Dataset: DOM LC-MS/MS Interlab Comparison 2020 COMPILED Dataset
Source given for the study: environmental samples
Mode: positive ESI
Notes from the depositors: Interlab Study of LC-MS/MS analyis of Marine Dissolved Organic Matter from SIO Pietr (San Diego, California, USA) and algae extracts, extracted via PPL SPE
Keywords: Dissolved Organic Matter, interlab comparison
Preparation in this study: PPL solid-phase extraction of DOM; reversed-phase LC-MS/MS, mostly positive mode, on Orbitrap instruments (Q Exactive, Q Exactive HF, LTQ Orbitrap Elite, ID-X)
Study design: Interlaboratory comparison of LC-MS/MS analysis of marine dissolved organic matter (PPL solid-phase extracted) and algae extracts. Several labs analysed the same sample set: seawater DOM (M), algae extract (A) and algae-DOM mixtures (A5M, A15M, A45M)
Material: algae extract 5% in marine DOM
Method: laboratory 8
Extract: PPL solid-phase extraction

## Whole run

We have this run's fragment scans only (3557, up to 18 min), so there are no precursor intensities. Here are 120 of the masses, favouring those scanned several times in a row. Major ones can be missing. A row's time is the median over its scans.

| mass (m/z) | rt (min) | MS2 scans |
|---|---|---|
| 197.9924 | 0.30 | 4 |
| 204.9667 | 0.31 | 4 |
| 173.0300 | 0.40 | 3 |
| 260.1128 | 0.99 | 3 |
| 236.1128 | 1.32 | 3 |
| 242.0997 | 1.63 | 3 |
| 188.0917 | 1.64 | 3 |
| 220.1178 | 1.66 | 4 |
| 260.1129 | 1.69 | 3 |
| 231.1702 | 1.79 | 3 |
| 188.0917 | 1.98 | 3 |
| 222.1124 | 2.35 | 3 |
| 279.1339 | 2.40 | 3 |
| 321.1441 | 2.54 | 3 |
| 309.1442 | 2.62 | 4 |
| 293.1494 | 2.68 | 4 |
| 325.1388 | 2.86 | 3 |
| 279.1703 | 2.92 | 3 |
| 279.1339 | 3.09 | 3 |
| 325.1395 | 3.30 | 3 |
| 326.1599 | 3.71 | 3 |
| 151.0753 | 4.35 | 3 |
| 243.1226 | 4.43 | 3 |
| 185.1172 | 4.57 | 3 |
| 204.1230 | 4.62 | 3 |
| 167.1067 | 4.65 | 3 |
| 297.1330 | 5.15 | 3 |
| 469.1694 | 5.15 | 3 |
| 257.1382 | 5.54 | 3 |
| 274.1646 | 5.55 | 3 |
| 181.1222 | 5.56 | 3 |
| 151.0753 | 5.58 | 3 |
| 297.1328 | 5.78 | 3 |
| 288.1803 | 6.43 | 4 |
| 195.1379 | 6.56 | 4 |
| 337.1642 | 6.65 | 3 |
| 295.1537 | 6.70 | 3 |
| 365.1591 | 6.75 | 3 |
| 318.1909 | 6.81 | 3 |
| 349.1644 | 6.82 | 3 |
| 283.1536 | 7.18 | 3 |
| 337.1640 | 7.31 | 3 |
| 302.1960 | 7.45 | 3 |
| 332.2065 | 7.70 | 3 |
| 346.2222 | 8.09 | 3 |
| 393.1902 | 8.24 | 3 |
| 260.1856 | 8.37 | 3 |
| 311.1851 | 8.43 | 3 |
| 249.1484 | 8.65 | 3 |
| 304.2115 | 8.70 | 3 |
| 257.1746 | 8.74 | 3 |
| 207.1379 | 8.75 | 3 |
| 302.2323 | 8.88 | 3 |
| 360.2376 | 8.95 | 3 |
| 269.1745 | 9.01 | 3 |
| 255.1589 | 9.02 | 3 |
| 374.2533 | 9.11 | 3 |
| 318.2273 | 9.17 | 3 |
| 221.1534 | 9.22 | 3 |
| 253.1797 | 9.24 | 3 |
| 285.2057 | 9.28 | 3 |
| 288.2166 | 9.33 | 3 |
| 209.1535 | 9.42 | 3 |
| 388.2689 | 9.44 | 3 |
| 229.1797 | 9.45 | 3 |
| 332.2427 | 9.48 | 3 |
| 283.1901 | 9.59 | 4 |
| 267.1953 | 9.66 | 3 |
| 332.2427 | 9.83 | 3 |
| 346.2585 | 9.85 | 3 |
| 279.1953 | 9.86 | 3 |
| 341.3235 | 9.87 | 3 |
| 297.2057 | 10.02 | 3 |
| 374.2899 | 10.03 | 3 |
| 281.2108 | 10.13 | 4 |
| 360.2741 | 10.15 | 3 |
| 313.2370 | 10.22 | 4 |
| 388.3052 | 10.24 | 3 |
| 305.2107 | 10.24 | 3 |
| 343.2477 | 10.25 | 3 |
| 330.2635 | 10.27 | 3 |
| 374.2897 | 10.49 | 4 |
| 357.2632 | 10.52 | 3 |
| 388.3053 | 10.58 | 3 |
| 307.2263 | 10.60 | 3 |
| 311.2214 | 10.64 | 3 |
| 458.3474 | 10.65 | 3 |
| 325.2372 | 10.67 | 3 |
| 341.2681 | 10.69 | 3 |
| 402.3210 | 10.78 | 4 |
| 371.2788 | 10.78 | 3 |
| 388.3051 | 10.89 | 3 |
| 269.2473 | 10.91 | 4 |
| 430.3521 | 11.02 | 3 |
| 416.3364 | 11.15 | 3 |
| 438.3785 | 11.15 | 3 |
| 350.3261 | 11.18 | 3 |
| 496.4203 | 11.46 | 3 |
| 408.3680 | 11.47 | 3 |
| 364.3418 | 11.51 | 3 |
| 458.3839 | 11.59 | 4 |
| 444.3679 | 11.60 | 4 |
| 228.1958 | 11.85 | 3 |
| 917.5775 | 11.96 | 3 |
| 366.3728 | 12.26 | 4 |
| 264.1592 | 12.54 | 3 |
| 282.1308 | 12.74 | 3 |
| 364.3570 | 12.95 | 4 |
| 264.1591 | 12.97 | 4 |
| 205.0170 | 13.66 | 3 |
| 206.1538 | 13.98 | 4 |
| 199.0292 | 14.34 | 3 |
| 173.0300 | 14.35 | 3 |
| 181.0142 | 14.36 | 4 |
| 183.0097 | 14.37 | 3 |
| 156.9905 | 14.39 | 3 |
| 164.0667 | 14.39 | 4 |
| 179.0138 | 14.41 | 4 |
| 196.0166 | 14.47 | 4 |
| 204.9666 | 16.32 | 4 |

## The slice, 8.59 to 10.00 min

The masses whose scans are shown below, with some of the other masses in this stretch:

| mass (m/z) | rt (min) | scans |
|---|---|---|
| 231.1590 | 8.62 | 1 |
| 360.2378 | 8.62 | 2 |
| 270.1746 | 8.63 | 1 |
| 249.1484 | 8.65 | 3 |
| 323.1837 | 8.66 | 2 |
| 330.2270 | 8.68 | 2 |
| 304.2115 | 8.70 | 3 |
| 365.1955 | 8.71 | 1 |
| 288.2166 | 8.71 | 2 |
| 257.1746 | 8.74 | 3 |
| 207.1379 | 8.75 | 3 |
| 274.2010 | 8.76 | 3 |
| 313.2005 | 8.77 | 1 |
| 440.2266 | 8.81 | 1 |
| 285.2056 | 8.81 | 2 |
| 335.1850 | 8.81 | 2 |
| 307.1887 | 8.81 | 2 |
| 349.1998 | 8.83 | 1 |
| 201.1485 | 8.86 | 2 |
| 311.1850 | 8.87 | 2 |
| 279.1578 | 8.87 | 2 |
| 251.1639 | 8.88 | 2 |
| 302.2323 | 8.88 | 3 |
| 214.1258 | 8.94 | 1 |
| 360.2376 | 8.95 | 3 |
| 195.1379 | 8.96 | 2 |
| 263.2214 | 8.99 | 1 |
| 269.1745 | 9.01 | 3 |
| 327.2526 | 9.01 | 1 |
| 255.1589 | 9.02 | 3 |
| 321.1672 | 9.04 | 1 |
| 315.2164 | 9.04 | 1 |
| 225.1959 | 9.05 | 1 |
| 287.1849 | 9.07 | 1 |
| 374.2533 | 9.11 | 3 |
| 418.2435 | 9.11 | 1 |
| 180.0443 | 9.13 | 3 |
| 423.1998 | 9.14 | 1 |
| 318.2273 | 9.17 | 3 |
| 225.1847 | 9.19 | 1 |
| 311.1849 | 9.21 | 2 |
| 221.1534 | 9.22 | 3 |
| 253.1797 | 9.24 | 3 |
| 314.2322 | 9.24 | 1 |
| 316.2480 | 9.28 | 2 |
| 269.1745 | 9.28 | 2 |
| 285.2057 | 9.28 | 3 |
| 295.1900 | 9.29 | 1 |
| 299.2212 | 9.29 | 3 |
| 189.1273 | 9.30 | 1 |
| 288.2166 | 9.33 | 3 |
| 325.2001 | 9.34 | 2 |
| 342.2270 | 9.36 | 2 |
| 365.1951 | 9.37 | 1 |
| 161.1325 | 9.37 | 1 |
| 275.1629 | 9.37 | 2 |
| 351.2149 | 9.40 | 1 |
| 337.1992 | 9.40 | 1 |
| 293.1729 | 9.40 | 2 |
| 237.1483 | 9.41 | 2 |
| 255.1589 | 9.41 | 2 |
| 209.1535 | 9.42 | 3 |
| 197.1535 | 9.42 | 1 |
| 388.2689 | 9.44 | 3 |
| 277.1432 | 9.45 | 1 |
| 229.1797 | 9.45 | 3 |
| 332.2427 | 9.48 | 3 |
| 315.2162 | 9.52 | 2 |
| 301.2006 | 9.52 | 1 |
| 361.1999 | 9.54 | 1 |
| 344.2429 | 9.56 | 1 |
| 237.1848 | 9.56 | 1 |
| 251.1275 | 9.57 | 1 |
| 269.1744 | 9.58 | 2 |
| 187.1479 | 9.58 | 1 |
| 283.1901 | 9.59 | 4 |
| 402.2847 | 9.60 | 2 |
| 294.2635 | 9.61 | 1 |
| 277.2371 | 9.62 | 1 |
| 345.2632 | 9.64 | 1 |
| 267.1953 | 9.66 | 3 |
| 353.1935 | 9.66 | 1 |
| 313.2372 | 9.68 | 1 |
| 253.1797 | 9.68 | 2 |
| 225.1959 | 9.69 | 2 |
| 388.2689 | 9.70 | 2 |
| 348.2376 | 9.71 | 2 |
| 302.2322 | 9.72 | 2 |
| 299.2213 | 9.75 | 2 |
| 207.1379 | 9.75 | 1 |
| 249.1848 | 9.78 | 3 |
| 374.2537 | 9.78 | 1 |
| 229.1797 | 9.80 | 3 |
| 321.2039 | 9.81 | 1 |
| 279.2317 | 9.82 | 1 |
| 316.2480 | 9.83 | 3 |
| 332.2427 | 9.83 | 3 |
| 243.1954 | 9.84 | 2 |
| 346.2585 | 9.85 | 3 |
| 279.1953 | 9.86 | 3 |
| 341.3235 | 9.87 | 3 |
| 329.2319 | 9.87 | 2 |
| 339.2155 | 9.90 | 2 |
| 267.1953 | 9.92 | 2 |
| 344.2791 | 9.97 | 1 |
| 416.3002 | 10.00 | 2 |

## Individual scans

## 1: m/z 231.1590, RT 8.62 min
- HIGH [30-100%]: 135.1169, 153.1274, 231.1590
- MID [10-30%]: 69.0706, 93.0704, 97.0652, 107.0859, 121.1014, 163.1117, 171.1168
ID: Tentatively 11-methoxy-11-oxoundecanoic acid, COC(=O)CCCCCCCCCC(=O)O or a related isomer (C12H22O4, [M+H]+). Estimated probability 0.51.
Peak assignments:
69.0706: C5H9+
93.0704: C7H9+
97.0652: C6H9O+
107.0859: C8H11+
121.1014: C9H13+
135.1169: C10H15+
153.1274: C10H17O+
163.1117: C11H15O+
231.1590: C12H23O4+ precursor
Possible structures for C12H22O4 [M+H]+ (probability):
11-methoxy-11-oxoundecanoic acid, COC(=O)CCCCCCCCCC(=O)O: 11%
Dodecanedioic acid, O=C(O)CCCCCCCCCCC(=O)O: 11%
something else: 78%

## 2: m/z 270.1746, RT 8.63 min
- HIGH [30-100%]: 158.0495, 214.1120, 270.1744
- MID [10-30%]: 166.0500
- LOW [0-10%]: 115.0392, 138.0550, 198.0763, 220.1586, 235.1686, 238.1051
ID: C12H24N5S+; most likely C12H23N5S as [M+H]+. No structure assigned. A better scan would help confirm this. Estimated probability 0.76.
Peak assignments:
214.1120: C8H16N5S+
220.1586: C8H22N5S+
270.1744: C12H24N5S+ precursor
Possible structures for C12H23N5S [M+H]+ (probability):
CSc1nc(NCC(C)C)nc(NCC(C)C)n1: 5%
CSc1nc(NC(C)(C)C)nc(NC(C)(C)C)n1: 5%
something else: 90%

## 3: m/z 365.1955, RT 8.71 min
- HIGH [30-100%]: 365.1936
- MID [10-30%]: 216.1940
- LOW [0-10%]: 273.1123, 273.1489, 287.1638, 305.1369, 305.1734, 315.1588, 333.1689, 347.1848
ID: No confident match or formula.

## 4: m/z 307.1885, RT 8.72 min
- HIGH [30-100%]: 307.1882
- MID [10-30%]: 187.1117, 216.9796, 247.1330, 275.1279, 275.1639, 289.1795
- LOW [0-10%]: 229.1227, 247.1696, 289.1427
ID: Ion formula C16H28NaO4+; adduct and structure open. This ion alone may not settle the call.

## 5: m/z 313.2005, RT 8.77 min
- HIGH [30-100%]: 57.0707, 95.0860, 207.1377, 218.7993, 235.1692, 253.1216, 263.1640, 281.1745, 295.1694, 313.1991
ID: Tentative composition C17H29O5+. Estimated probability 0.68.
Peak assignments:
57.0707: C4H9+
95.0860: C7H11+
207.1377: C13H19O2+
235.1692: C15H23O2+
263.1640: C16H23O3+
281.1745: C16H25O4+
313.1991: C17H29O5+ precursor

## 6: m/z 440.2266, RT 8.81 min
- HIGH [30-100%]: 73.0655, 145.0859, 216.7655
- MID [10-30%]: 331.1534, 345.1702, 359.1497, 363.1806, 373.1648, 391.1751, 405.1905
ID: Mass differences fit H2O + NH3 to 405.1905. Fragments with one fitting formula: 145.0859 C7H13O3+, 73.0655 C4H9O+.

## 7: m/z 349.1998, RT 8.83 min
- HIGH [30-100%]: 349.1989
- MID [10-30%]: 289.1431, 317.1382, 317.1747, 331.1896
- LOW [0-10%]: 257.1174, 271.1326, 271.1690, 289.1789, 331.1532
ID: Mass differences fit H2O to 331.1896, CH4O to 317.1747, C2H4O2 to 289.1789.

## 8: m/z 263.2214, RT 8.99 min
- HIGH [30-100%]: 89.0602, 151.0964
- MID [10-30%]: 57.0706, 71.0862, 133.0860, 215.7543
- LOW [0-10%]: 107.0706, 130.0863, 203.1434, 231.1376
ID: Tentatively 2-[2-(2-octoxyethoxy)ethoxy]ethanol, CCCCCCCCOCCOCCOCCO or a related isomer (C14H30O4, [M+H]+). Estimated probability 0.51. Likely class: Organooxygen compounds.
Peak assignments:
57.0706: C4H9+
71.0862: C5H11+
107.0706: C4H11O3+
151.0964: C6H15O4+
Possible structures for C14H30O4 [M+H]+ (probability):
2-[2-(2-octoxyethoxy)ethoxy]ethanol, CCCCCCCCOCCOCCOCCO: 37%
something else: 63%

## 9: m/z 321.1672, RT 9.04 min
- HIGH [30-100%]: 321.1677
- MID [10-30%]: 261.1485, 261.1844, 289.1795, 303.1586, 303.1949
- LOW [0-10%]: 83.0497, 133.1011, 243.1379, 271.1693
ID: Ion formula C16H26NaO5+; adduct and structure open. This ion alone may not settle the call. Estimated probability 0.97.
Peak assignments:
83.0497: C5H7O+
133.1011: C10H13+
243.1379: C16H19O2+
261.1485: C16H21O3+
321.1677: C16H26NaO5+ precursor

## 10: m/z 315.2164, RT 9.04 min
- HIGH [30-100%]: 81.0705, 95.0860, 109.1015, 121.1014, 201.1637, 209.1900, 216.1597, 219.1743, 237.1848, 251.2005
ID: C17H31O5+; most likely C17H30O5 as [M+H]+. No structure assigned. Estimated probability 0.83.
Peak assignments:
81.0705: C6H9+
95.0860: C7H11+
109.1015: C8H13+
121.1014: C9H13+
201.1637: C15H21+
209.1900: C14H25O+
219.1743: C15H23O+
237.1848: C15H25O2+
251.2005: C16H27O2+

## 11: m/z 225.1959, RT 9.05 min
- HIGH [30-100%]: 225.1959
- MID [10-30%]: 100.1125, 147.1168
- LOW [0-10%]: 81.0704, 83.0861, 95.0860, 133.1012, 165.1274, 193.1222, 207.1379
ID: [M+H]+ of C13H24N2O; best candidate, uncertain: Dicyclohexylurea, O=C(NC1CCCCC1)NC1CCCCC1. Estimated probability 0.68.
Peak assignments:
81.0704: C6H9+
83.0861: C6H11+
95.0860: C7H11+
100.1125: C6H14N+
133.1012: C10H13+
147.1168: C11H15+
165.1274: C11H17O+
225.1959: C13H25N2O+ precursor
Possible structures for C13H24N2O [M+H]+ (probability):
Dicyclohexylurea, O=C(NC1CCCCC1)NC1CCCCC1: 68%
something else: 32%

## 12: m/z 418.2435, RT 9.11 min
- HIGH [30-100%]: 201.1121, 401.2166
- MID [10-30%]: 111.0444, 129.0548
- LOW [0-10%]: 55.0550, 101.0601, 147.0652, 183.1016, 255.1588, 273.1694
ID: Likely (AA-BD)2 cylic, O=C1CCCCC(=O)OCCCCOC(=O)CCCCC(=O)OCCCCO1 (C20H32O8, [M+NH4]+). Estimated probability 0.70. Likely class: Carboxylic acids and derivatives.
Peak assignments:
101.0601: C5H9O2+
111.0444: C6H7O2+
129.0548: C6H9O3+
147.0652: C6H11O4+
183.1016: C10H15O3+
201.1121: C10H17O4+
255.1588: C14H23O4+
273.1694: C14H25O5+
401.2166: C20H33O8+
Possible structures for C20H32O8 [M+NH4]+ (probability):
(AA-BD)2 cylic, O=C1CCCCC(=O)OCCCCOC(=O)CCCCC(=O)OCCCCO1: 70%
something else: 30%

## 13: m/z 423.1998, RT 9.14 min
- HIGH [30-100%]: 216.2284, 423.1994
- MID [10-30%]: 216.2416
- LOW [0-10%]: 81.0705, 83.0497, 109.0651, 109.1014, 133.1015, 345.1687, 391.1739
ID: Elutes with scan 12, and the two masses fit one molecule, C20H32O8, as [M+NH4]+ there and [M+Na]+ here. Going by this scan only: Mass differences fit CH4O to 391.1739. Fragments with one fitting formula: 133.1015 C10H13+, 109.1014 C8H13+, 109.0651 C7H9O+, 83.0497 C5H7O+, 81.0705 C6H9+.

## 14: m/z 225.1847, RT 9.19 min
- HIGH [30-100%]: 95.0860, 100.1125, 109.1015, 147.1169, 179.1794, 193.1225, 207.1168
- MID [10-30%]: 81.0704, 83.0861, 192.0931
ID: Ion formula C14H25O2+; adduct and structure open. Estimated probability 0.96.
Peak assignments:
81.0704: C6H9+
83.0861: C6H11+
95.0860: C7H11+
109.1015: C8H13+
147.1169: C11H15+
179.1794: C13H23+

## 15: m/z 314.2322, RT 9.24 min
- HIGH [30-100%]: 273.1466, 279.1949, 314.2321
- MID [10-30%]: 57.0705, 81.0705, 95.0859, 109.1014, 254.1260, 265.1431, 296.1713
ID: Tentative composition C17H32NO4+.

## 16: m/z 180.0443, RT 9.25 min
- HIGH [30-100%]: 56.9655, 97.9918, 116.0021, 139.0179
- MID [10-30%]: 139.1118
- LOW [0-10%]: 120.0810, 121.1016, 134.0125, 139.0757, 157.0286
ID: Reads as calcium adduct ion (CaC6H10N3O+). Estimated probability 0.94.

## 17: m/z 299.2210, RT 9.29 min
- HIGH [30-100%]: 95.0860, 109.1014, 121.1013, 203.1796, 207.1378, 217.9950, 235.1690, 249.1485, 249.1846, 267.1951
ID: Tentatively the lipid FA 16:2;O2 methyl ester (C17H30O4, [M+H]+). Estimated probability 0.60.
Peak assignments:
95.0860: C7H11+
109.1014: C8H13+
121.1013: C9H13+
203.1796: C15H23+
235.1690: C15H23O2+
249.1846: C16H25O2+
267.1951: C16H27O3+

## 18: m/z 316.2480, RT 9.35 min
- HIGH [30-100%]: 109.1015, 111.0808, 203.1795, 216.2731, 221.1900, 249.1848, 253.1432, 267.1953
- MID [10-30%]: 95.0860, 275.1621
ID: Comes out with scan 17, and the two masses fit one molecule, C17H30O4, as [M+H]+ there and [M+NH4]+ here. The ion is then C17H34NO4+.
Peak assignments:
95.0860: C7H11+
109.1015: C8H13+
111.0808: C7H11O+
203.1795: C15H23+
221.1900: C15H25O+
249.1848: C16H25O2+
267.1953: C16H27O3+

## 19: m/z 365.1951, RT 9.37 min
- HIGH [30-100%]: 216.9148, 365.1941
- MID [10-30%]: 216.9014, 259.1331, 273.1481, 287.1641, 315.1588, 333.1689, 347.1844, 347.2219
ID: Mass differences fit CH4O to 333.1689.

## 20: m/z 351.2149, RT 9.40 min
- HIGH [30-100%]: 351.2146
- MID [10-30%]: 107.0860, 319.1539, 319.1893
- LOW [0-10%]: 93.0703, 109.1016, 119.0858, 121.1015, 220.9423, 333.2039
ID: C18H32NaO5+; most likely C18H32O5 as [M+Na]+. No structure assigned. This ion alone may not settle the call. Estimated probability 0.70.
Peak assignments:
93.0703: C7H9+
107.0860: C8H11+
109.1016: C8H13+
119.0858: C9H11+
121.1015: C9H13+
319.1893: C17H28NaO4+
333.2039: C18H30NaO4+
351.2146: C18H32NaO5+ precursor

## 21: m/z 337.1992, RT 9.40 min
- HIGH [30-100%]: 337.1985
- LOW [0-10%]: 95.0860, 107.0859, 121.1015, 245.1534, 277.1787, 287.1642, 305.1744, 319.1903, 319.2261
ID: Mass differences fit H2O to 319.1903, CH4O to 305.1744, C2H4O2 to 277.1787. Fragments with one fitting formula: 121.1015 C9H13+, 107.0859 C8H11+, 95.0860 C7H11+.

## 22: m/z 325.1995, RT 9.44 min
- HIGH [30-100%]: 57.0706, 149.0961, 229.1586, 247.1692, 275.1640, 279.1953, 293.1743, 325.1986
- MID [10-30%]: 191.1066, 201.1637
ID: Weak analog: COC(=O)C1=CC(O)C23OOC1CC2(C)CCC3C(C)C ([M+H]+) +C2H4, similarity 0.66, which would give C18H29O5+. Candidate ion formulas, none certain: C18H29O5+ 0.68. Under C18H29O5+: fragment formulas: 293.1743 C17H25O4+, 279.1953 C17H27O3+, 275.1640 C17H23O3+, 247.1692 C16H23O2+, 229.1586 C16H21O+, 201.1637 C15H21+, 191.1066 C12H15O2+, 149.0961 C10H13O+, 57.0706 C4H9+. Mass differences fit CH4O to 293.1743, CH2O2 to 279.1953.

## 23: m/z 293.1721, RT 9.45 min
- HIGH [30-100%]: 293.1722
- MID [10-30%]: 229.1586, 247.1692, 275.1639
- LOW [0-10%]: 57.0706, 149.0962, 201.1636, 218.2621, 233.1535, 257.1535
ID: Tentative composition C15H26NaO4+. A better scan would help confirm this.

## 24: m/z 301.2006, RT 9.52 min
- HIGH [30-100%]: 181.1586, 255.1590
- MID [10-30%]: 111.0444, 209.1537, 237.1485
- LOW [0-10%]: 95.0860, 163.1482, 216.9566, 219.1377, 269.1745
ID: C16H29O5+; most likely C16H28O5 as [M+H]+. No structure assigned. Estimated probability 0.88.
Peak assignments:
95.0860: C7H11+
111.0444: C6H7O2+
163.1482: C12H19+
181.1586: C12H21O+
209.1537: C13H21O2+
219.1377: C14H19O2+
237.1485: C14H21O3+
255.1590: C14H23O4+
269.1745: C15H25O4+

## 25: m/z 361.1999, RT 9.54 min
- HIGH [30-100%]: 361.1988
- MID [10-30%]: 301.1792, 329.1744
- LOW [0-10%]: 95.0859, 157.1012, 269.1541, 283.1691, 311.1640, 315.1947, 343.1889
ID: Mass differences fit CH4O to 329.1744, CH2O2 to 315.1947, C2H4O2 to 301.1792. Fragments with one fitting formula: 157.1012 C12H13+, 95.0859 C7H11+.

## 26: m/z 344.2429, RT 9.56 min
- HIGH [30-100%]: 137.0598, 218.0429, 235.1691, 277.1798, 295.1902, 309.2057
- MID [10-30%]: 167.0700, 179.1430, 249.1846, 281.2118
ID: C18H34NO5+; most likely C18H30O5 as [M+NH4]+. No structure assigned. Estimated probability 0.97.
Peak assignments:
137.0598: C8H9O2+
167.0700: C9H11O3+
179.1430: C12H19O+
235.1691: C15H23O2+
249.1846: C16H25O2+
277.1798: C17H25O3+
281.2118: C17H29O3+
295.1902: C17H27O4+
309.2057: C18H29O4+

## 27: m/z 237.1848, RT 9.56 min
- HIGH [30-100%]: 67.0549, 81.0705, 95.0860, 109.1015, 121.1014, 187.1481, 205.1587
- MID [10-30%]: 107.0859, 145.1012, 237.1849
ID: Ion formula C15H25O2+; adduct and structure open. Estimated probability 1.00.
Peak assignments:
67.0549: C5H7+
81.0705: C6H9+
95.0860: C7H11+
107.0859: C8H11+
109.1015: C8H13+
121.1014: C9H13+
187.1481: C14H19+
205.1587: C14H21O+
237.1849: C15H25O2+ precursor

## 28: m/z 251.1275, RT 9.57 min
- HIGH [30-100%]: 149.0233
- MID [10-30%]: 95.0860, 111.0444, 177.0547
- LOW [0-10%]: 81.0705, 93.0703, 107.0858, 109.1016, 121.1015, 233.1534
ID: C14H19O4+; most likely C14H18O4 as [M+H]+. No structure assigned. Estimated probability 0.91. Likely class: Benzene and substituted derivatives.
Peak assignments:
81.0705: C6H9+
93.0703: C7H9+
95.0860: C7H11+
107.0858: C8H11+
109.1016: C8H13+
111.0444: C6H7O2+
121.1015: C9H13+
149.0233: C8H5O3+
177.0547: C10H9O3+

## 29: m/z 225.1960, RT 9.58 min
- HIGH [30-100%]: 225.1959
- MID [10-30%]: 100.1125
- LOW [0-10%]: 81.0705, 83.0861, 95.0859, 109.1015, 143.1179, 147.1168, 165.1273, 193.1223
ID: [M+H]+ of C13H24N2O; best candidate, uncertain: Dicyclohexylurea, O=C(NC1CCCCC1)NC1CCCCC1. Estimated probability 0.68.
Peak assignments:
81.0705: C6H9+
83.0861: C6H11+
95.0859: C7H11+
100.1125: C6H14N+
109.1015: C8H13+
143.1179: C7H15N2O+
147.1168: C11H15+
165.1273: C11H17O+
225.1959: C13H25N2O+ precursor
Possible structures for C13H24N2O [M+H]+ (probability):
Dicyclohexylurea, O=C(NC1CCCCC1)NC1CCCCC1: 68%
something else: 32%

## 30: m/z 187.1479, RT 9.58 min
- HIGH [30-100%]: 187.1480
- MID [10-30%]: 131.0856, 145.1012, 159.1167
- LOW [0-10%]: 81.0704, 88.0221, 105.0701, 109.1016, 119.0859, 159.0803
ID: Ion formula C14H19+; adduct and structure open. Estimated probability 1.00.
Peak assignments:
81.0704: C6H9+
105.0701: C8H9+
109.1016: C8H13+
119.0859: C9H11+
131.0856: C10H11+
145.1012: C11H13+
159.1167: C12H15+
187.1480: C14H19+ precursor

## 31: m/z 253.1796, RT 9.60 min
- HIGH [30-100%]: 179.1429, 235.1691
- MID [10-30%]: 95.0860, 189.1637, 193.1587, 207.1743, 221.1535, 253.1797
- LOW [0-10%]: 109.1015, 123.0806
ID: Ion formula C15H25O3+; adduct and structure open. Estimated probability 1.00.
Peak assignments:
95.0860: C7H11+
109.1015: C8H13+
123.0806: C8H11O+
179.1429: C12H19O+
189.1637: C14H21+
193.1587: C13H21O+
207.1743: C14H23O+
221.1535: C14H21O2+
235.1691: C15H23O2+
253.1797: C15H25O3+ precursor

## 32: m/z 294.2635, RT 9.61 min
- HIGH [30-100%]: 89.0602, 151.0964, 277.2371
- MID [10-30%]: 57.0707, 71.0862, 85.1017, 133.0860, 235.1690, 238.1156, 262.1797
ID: C15H36NO4+; most likely C15H32O4 as [M+NH4]+. No structure assigned. Estimated probability 0.95. Likely class: Organooxygen compounds.
Peak assignments:
57.0707: C4H9+
71.0862: C5H11+
85.1017: C6H13+
151.0964: C6H15O4+
277.2371: C15H33O4+
Possible structures for C15H32O4 [M+NH4]+ (probability):
2-[2-(2-nonoxyethoxy)ethoxy]ethanol, CCCCCCCCCOCCOCCOCCO: 52%
2-[2-[2-(7-methyloctoxy)ethoxy]ethoxy]ethanol, CC(C)CCCCCCOCCOCCOCCO: 3%
something else: 45%

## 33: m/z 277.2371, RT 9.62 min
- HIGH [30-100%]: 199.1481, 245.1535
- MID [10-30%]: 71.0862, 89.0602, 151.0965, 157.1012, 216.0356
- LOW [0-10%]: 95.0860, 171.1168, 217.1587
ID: Comes out with scan 32, and together they fit one molecule, C15H32O4, as [M+NH4]+ there and [M+H]+ here. That would make the ion C15H33O4+.

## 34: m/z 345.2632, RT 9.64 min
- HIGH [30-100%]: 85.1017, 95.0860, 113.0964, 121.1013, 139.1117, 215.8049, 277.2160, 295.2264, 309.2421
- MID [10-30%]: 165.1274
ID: Tentatively the lipid FA 18:1;O3 methyl ester (C19H36O5, [M+H]+). Estimated probability 0.53.
Peak assignments:
85.1017: C6H13+
95.0860: C7H11+
113.0964: C7H13O+
121.1013: C9H13+
139.1117: C9H15O+
165.1274: C11H17O+
277.2160: C18H29O2+
295.2264: C18H31O3+
309.2421: C19H33O3+

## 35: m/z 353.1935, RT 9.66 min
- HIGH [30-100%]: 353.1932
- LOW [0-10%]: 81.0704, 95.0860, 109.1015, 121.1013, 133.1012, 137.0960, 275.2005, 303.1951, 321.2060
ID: Ion formula C17H30NaO6+; adduct and structure open. This ion alone may not settle the call. Estimated probability 0.91.
Peak assignments:
81.0704: C6H9+
95.0860: C7H11+
109.1015: C8H13+
121.1013: C9H13+
133.1012: C10H13+
137.0960: C9H13O+
353.1932: C17H30NaO6+ precursor

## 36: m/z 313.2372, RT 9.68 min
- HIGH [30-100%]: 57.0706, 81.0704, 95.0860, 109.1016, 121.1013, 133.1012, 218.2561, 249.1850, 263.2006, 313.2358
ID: Ion formula C18H33O4+; adduct and structure open. A better scan would help confirm this. Estimated probability 0.96.
Peak assignments:
57.0706: C4H9+
81.0704: C6H9+
95.0860: C7H11+
109.1016: C8H13+
121.1013: C9H13+
133.1012: C10H13+
249.1850: C16H25O2+
263.2006: C17H27O2+
313.2358: C18H33O4+ precursor

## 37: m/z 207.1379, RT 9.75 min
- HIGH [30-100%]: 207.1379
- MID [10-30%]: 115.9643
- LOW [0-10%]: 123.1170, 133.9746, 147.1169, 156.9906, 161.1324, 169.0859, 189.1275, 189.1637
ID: Ion formula C13H19O2+; adduct and structure open. Estimated probability 0.99.
Peak assignments:
123.1170: C9H15+
147.1169: C11H15+
161.1324: C12H17+
189.1275: C13H17O+
207.1379: C13H19O2+ precursor

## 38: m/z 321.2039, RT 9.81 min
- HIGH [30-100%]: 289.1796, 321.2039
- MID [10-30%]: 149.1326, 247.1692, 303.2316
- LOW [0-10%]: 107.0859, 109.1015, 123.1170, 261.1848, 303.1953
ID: Mass differences fit CH4O to 289.1796, C2H4O2 to 261.1848. Fragments with one fitting formula: 149.1326 C11H17+, 123.1170 C9H15+, 109.1015 C8H13+, 107.0859 C8H11+.

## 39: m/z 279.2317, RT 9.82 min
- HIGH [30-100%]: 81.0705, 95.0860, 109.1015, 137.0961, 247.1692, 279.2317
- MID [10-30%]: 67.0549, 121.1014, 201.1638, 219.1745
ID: Ion formula C18H31O2+; adduct and structure open. Estimated probability 1.00.
Peak assignments:
67.0549: C5H7+
81.0705: C6H9+
95.0860: C7H11+
109.1015: C8H13+
121.1014: C9H13+
137.0961: C9H13O+
201.1638: C15H21+
219.1745: C15H23O+
279.2317: C18H31O2+ precursor

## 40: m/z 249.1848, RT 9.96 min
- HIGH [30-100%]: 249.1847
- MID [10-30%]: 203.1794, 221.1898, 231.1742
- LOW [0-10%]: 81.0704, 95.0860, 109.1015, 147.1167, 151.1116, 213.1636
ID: Ion formula C16H25O2+; adduct and structure open. Estimated probability 1.00.
Peak assignments:
81.0704: C6H9+
95.0860: C7H11+
109.1015: C8H13+
147.1167: C11H15+
151.1116: C10H15O+
203.1794: C15H23+
213.1636: C16H21+
221.1898: C15H25O+
231.1742: C16H23O+
249.1847: C16H25O2+ precursor

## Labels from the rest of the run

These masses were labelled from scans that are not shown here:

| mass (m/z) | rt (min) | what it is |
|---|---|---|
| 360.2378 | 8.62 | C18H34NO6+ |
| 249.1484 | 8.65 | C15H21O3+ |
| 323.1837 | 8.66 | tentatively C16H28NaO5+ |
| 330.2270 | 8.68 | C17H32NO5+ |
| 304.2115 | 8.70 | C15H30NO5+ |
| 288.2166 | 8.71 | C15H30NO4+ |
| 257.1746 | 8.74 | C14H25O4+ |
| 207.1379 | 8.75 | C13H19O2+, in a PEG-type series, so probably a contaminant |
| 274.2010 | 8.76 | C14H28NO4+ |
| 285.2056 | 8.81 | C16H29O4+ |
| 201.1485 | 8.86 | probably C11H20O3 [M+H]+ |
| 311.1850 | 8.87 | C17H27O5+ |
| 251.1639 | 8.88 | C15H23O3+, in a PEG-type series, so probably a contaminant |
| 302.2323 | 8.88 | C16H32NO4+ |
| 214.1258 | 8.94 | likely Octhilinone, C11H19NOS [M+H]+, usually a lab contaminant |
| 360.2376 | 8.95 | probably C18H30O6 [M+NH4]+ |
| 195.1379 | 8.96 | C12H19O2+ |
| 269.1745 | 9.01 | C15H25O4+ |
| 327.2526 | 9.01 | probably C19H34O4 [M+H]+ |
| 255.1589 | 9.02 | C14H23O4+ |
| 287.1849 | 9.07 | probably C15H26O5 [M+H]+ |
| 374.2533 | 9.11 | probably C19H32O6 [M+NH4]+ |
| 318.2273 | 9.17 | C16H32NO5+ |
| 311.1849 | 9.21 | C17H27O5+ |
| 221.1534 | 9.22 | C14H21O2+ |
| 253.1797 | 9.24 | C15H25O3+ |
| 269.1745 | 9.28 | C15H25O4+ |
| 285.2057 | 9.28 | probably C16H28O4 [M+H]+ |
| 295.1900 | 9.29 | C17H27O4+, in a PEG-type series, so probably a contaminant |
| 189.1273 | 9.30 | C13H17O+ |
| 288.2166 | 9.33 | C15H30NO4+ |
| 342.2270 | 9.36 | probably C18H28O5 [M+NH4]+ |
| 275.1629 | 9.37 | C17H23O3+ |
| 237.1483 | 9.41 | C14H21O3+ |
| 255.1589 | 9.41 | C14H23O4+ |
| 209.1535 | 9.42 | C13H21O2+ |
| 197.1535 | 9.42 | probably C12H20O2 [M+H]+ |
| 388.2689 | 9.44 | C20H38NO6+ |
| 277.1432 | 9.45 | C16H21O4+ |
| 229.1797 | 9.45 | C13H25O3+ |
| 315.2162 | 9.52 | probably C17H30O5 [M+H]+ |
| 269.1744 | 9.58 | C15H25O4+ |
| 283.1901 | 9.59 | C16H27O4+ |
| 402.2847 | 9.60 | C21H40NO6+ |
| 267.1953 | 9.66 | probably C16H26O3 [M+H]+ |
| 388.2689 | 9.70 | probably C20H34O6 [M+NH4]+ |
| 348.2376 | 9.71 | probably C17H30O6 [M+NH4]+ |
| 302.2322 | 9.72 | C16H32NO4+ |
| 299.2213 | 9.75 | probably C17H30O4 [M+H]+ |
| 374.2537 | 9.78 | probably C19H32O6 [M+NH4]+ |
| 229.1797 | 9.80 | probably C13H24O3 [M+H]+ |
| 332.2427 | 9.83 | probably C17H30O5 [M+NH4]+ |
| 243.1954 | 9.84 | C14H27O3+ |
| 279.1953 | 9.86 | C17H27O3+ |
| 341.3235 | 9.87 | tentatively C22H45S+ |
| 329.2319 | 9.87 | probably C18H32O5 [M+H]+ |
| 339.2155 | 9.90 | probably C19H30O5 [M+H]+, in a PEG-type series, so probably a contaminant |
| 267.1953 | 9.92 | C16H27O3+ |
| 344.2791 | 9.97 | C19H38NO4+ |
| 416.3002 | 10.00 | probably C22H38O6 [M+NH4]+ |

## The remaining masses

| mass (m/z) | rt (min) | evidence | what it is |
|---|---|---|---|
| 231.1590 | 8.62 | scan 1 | tentatively 11-methoxy-11-oxoundecanoic acid or an isomer, C12H22O4 [M+H]+ |
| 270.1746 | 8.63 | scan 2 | probably C12H23N5S [M+H]+ |
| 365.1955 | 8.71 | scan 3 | unlabelled |
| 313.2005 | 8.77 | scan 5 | tentatively C17H29O5+ |
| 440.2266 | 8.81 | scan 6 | unlabelled |
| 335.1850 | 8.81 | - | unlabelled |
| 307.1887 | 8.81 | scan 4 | probably C16H28NaO4+ |
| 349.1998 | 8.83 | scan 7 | unlabelled |
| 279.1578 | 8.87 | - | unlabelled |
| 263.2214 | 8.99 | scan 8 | tentatively 2-[2-(2-octoxyethoxy)ethoxy]ethanol or an isomer, C14H30O4 [M+H]+, usually a lab contaminant |
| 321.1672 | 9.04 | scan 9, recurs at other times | probably C16H26NaO5+ (perhaps background, or a peak's tail) |
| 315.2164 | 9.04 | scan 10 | probably C17H30O5 [M+H]+ |
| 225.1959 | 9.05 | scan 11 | tentatively Dicyclohexylurea, C13H24N2O [M+H]+, usually a lab contaminant |
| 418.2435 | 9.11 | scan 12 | likely (AA-BD)2 cylic, C20H32O8 [M+NH4]+, usually a lab contaminant |
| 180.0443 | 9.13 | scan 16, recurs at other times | probably a calcium adduct ion (perhaps background, or a peak's tail) |
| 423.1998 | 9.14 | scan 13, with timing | probably [M+Na]+ of the molecule that gives 418.2435 (likely (AA-BD)2 cylic), usually a lab contaminant |
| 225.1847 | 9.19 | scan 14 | C14H25O2+ |
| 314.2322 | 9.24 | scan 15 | tentatively C17H32NO4+ |
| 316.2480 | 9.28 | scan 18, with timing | probably [M+NH4]+ of the molecule that gives 299.2212 (tentatively FA 16:2;O2 methyl ester) |
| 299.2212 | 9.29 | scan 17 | tentatively FA 16:2;O2 methyl ester, C17H30O4 [M+H]+ |
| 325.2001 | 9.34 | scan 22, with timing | probably [M+H]+ of the molecule that gives 342.2270 (C18H28O5) |
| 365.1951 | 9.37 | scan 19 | unlabelled |
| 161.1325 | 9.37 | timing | probably [M+H-2H2O]+ of the molecule that gives 197.1535 (C12H20O2) |
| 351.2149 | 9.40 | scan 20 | probably C18H32O5 [M+Na]+ |
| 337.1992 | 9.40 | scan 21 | unlabelled |
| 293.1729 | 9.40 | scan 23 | tentatively C15H26NaO4+ |
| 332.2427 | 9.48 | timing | probably [M+NH4]+ of the molecule that gives 315.2162 (C17H30O5) |
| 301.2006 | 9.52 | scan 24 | probably C16H28O5 [M+H]+ |
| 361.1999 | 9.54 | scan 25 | unlabelled |
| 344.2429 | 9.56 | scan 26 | probably C18H30O5 [M+NH4]+ |
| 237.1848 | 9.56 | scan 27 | C15H25O2+ |
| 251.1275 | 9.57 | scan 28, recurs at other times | probably C14H18O4 [M+H]+ (perhaps background, or a peak's tail) |
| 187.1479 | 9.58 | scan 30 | C14H19+ |
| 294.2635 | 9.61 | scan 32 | probably C15H32O4 [M+NH4]+ |
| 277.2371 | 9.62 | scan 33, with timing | probably [M+H]+ of the molecule that gives 294.2635 (C15H32O4) |
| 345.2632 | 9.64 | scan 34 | tentatively FA 18:1;O3 methyl ester, C19H36O5 [M+H]+ |
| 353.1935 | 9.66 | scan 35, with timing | probably [M+Na]+ of the molecule that gives 348.2376 (C17H30O6) |
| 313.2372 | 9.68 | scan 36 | probably C18H33O4+ |
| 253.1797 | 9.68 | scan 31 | C15H25O3+ |
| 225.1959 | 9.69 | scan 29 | tentatively Dicyclohexylurea, C13H24N2O [M+H]+, usually a lab contaminant |
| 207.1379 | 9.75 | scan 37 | C13H19O2+, in a PEG-type series, so probably a contaminant |
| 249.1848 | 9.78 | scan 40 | C16H25O2+, in a PEG-type series, so probably a contaminant |
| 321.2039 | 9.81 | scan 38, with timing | probably [M+Na]+ of the molecule that gives 299.2213 (C17H30O4) |
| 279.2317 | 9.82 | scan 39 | C18H31O2+ |
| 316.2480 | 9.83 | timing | probably [M+NH4]+ of the molecule that gives 299.2213 (C17H30O4) |
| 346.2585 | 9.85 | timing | probably [M+NH4]+ of the molecule that gives 329.2319 (C18H32O5) |

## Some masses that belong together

- At 9.11 min, 2 masses probably come from one molecule, likely (AA-BD)2 cylic (C20H32O8), usually a lab contaminant: 418.2435 [M+NH4]+ and 423.1998 [M+Na]+.
- At 9.29 min, 2 masses probably come from one molecule, tentatively FA 16:2;O2 methyl ester (C17H30O4): 299.2212 [M+H]+ and 316.2480 [M+NH4]+.
- At 9.36 min, 2 masses probably come from one molecule, C18H28O5: 342.2270 [M+NH4]+ and 325.2001 [M+H]+.
- At 9.42 min, 2 masses probably come from one molecule, C12H20O2: 197.1535 [M+H]+ and 161.1325 [M+H-2H2O]+.
- At 9.52 min, 2 masses probably come from one molecule, C17H30O5: 315.2162 [M+H]+ and 332.2427 [M+NH4]+.
- At 9.61 min, 2 masses probably come from one molecule, C15H32O4: 294.2635 [M+NH4]+ and 277.2371 [M+H]+.
- At 9.71 min, 2 masses probably come from one molecule, C17H30O6: 348.2376 [M+NH4]+ and 353.1935 [M+Na]+.
- At 9.75 min, 3 masses probably come from one molecule, C17H30O4: 299.2213 [M+H]+, 321.2039 [M+Na]+ and 316.2480 [M+NH4]+.
- At 9.87 min, 2 masses probably come from one molecule, C18H32O5: 329.2319 [M+H]+ and 346.2585 [M+NH4]+.